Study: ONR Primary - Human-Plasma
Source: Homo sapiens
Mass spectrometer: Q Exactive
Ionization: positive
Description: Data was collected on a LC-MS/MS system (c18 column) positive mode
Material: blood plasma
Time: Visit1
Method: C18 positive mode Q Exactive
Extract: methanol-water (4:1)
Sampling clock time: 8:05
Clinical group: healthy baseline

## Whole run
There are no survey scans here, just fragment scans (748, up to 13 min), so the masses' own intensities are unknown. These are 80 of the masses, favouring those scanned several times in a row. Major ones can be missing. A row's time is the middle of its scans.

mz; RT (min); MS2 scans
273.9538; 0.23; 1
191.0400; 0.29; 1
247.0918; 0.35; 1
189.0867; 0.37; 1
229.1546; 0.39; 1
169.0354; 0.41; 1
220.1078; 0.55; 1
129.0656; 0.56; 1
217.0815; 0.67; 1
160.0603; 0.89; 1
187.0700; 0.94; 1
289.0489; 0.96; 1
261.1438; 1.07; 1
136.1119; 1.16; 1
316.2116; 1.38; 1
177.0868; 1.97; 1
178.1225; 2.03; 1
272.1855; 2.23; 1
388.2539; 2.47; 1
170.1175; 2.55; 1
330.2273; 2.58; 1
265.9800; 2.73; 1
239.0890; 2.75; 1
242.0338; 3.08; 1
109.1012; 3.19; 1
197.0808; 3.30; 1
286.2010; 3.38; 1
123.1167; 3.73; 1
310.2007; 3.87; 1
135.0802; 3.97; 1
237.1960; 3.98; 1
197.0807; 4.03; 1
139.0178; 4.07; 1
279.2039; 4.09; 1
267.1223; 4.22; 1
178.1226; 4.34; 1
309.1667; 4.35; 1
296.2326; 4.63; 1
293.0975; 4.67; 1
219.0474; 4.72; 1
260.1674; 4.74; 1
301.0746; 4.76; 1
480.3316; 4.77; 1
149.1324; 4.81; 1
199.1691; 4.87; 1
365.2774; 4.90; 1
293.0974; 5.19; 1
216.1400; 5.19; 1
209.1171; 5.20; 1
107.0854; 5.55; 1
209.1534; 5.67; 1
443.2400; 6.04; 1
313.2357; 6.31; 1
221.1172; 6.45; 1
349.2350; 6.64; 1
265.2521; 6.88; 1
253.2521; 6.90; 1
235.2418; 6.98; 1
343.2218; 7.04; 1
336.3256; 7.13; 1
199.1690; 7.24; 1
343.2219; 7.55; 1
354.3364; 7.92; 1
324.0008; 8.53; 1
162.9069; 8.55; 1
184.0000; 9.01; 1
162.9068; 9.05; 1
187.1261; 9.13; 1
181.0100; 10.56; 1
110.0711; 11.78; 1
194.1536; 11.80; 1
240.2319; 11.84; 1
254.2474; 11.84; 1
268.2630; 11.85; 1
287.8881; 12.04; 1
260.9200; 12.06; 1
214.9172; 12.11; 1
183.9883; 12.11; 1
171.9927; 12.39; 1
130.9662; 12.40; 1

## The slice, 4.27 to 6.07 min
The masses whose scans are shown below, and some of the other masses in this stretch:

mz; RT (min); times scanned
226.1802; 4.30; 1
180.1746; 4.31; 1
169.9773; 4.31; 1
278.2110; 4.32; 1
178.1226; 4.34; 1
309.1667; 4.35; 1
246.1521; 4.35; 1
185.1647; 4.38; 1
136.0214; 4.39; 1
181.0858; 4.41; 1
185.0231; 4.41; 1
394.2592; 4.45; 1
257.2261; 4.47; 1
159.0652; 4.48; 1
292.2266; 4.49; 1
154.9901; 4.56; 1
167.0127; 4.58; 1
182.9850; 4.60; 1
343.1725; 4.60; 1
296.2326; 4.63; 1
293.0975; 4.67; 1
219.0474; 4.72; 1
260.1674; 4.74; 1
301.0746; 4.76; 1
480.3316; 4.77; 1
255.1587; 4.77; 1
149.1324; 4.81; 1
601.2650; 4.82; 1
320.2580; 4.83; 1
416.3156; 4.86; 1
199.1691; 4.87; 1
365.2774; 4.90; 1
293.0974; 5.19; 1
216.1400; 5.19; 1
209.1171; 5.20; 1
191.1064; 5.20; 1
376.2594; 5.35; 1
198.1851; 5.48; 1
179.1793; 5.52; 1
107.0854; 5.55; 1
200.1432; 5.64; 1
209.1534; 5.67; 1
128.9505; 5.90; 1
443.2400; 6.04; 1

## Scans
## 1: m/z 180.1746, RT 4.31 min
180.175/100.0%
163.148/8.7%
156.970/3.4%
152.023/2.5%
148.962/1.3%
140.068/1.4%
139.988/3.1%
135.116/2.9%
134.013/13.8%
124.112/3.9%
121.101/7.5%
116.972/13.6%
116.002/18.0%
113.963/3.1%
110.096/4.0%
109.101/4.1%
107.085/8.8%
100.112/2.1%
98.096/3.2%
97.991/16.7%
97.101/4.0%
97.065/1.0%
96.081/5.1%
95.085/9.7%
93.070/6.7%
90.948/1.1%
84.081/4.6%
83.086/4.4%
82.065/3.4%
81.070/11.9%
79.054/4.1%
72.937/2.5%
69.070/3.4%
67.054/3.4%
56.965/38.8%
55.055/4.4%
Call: Ion formula C12H22N+; adduct and structure open. May be an in-source fragment.

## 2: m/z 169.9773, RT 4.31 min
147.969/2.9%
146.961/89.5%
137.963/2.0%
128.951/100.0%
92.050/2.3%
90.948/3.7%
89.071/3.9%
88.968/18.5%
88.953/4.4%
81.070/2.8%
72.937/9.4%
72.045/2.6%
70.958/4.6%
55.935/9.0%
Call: Likely inorganic or metal-containing ion. Confidence 0.80.

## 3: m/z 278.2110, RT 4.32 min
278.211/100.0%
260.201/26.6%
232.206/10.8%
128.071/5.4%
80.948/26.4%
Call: Tentative composition C17H28NO2+. A better scan would help confirm this. Confidence 0.82.
Fragment ions:
- 128.071 = C6H10NO2+
- 232.206 = C16H26N+ (CH2O2 lost)
- 260.201 = C17H26NO+ (H2O lost)
- 278.211 = C17H28NO2+ (precursor)

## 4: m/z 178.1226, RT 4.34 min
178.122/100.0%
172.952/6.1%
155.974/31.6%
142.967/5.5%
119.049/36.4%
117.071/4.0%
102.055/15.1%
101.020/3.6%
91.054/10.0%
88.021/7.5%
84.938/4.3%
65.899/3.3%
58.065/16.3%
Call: Ion formula C11H16NO+; adduct and structure open.

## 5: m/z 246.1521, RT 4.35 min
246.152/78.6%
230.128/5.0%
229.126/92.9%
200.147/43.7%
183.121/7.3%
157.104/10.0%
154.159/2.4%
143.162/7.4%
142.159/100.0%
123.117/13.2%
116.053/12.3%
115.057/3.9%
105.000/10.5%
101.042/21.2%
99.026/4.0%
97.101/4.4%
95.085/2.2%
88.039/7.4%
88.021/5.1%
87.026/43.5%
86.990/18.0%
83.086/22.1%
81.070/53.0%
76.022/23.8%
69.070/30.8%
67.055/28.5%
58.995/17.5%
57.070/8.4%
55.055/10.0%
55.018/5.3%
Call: [M+H]+ of C12H23NO2S, probably 2-octyl-1,3-thiazolidine-4-carboxylic acid, CCCCCCCCC1NC(C(=O)O)CS1. Confidence 0.70. Class: Carboxylic acids and derivatives.
Ranked candidates for C12H23NO2S [M+H]+:
- 2-octyl-1,3-thiazolidine-4-carboxylic acid, CCCCCCCCC1NC(C(=O)O)CS1, p=70%
- not listed, p=30%
Fragment ions:
- 55.018 = C3H3O+
- 55.055 = C4H7+
- 57.070 = C4H9+ (*CCCC)
- 58.995 = C2H3S+
- 67.055 = C5H7+
- 69.070 = C5H9+
- 76.022 = C2H6NS+
- 81.070 = C6H9+
- 83.086 = C6H11+
- 86.990 = C3H3OS+
- 87.026 = C4H7S+
- 88.021 = C3H6NS+
- 88.039 = C3H6NO2+
- 97.101 = C7H13+
- 101.042 = C5H9S+
- 105.000 = C3H5O2S+
- 116.053 = C5H10NS+
- 123.117 = C9H15+
- 142.159 = C9H20N+
- 157.104 = C9H17S+ (C3H7NO2 lost)
- 183.121 = C11H19S+ (CH5NO2 lost)
- 200.147 = C11H22NS+ (CH2O2 lost)
- 229.126 = C12H21O2S+ (NH3 lost)
- 246.152 = C12H24NO2S+ (precursor)

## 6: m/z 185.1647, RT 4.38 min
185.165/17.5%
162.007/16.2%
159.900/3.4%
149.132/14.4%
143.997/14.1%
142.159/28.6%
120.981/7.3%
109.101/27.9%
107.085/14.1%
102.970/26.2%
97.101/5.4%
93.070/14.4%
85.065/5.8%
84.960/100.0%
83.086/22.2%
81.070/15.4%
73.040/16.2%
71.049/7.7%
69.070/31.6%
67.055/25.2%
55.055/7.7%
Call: Neutral losses: HNCO to 142.159. Fragments with one fitting formula: 142.159 C9H20N+, 109.101 C8H13+, 97.101 C7H13+, 85.065 C5H9O+, 83.086 C6H11+, 81.070 C6H9+, 73.040 C2H5N2O+, 71.049 C4H7O+, 69.070 C5H9+, 67.055 C5H7+, 55.055 C4H7+. No confident formula. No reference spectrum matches.

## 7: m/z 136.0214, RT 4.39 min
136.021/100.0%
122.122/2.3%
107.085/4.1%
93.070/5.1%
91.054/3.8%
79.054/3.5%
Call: Tentative composition C7H6NS+.

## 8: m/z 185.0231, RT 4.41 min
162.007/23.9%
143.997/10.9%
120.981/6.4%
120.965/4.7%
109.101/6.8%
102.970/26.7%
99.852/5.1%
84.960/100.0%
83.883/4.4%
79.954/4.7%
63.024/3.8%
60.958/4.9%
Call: Likely calcium adduct ion: CaC5H9N2O3+. Confidence 0.93.

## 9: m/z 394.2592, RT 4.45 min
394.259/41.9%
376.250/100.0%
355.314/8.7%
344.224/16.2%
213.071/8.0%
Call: Tentative composition C22H36NO5+. A better scan would help confirm this.

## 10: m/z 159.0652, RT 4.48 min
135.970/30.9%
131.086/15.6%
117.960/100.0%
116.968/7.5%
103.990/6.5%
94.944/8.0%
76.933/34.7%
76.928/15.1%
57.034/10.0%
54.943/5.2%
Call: Likely inorganic or metal-containing ion. Confidence 0.80.

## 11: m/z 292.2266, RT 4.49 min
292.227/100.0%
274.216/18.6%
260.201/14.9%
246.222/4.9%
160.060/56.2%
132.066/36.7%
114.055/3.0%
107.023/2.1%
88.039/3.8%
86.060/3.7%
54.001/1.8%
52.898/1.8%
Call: Tentative composition C18H30NO2+.

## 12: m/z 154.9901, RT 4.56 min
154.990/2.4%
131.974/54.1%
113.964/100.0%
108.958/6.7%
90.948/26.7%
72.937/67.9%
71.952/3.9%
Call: Likely inorganic or metal-containing ion. Confidence 0.80.

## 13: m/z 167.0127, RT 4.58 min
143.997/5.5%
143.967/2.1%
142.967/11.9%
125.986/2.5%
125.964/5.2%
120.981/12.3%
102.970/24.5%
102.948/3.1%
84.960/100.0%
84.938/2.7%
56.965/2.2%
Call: Likely inorganic or metal-containing ion. Confidence 0.80.

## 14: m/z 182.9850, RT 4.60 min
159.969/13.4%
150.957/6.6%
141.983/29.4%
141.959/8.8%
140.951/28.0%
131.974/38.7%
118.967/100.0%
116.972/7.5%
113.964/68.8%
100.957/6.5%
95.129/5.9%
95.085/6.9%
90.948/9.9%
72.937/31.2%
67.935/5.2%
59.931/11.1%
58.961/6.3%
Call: Likely inorganic or metal-containing ion. Confidence 0.80.

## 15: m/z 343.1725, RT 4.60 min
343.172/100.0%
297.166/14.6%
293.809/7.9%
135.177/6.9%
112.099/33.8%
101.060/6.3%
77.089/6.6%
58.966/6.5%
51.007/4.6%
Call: Fragments with one fitting formula: 101.060 C5H9O2+. No confident formula. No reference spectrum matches.

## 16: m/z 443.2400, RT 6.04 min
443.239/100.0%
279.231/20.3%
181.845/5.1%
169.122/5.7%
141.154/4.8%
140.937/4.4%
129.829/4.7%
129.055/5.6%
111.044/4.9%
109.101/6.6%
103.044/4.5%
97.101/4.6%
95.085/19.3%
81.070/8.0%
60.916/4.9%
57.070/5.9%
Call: Tentative composition C24H36NaO6+. Confidence 0.65.
Fragment ions:
- 57.070 = C4H9+
- 81.070 = C6H9+
- 95.085 = C7H11+
- 97.101 = C7H13+
- 109.101 = C8H13+
- 111.044 = C6H7O2+
- 129.055 = C6H9O3+
- 169.122 = C10H17O2+
- 279.231 = C18H31O2+
- 443.239 = C24H36NaO6+ (precursor)

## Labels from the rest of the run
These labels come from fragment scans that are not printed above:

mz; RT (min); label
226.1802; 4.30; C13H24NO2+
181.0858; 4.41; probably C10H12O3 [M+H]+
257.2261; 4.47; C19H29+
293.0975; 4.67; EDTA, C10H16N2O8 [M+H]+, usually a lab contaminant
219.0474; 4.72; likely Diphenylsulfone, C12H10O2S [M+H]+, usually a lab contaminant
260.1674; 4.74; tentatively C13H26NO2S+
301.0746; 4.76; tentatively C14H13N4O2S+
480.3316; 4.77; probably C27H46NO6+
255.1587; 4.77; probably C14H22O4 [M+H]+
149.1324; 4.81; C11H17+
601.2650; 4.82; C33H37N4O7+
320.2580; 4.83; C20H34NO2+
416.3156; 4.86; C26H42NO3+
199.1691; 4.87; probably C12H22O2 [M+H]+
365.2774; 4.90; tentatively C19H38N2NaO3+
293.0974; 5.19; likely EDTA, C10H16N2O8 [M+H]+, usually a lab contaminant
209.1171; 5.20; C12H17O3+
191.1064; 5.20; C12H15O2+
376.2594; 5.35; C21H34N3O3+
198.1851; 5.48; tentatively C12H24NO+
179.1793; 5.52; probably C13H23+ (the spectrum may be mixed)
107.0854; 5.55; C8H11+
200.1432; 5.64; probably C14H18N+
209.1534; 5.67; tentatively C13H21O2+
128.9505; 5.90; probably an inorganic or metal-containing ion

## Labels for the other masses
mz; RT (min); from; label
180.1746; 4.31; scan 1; probably C12H22N+
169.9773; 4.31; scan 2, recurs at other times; probably an inorganic or metal-containing ion (perhaps background, or a peak's tail)
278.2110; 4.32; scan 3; tentatively C17H28NO2+
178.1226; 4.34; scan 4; probably C11H16NO+
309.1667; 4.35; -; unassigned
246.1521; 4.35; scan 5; likely 2-octyl-1,3-thiazolidine-4-carboxylic acid, C12H23NO2S [M+H]+
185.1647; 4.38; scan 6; unassigned
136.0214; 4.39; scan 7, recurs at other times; tentatively C7H6NS+ (perhaps background, or a peak's tail)
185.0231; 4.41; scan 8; probably a calcium adduct ion
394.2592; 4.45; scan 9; tentatively C22H36NO5+
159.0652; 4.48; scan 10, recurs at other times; probably an inorganic or metal-containing ion (perhaps background, or a peak's tail)
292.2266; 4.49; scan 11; tentatively C18H30NO2+
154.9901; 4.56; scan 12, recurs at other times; probably an inorganic or metal-containing ion (perhaps background, or a peak's tail)
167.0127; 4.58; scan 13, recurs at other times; probably an inorganic or metal-containing ion (perhaps background, or a peak's tail)
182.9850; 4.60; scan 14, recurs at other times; probably an inorganic or metal-containing ion (perhaps background, or a peak's tail)
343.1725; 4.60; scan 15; unassigned
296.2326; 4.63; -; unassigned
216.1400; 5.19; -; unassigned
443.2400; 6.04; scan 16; tentatively C24H36NaO6+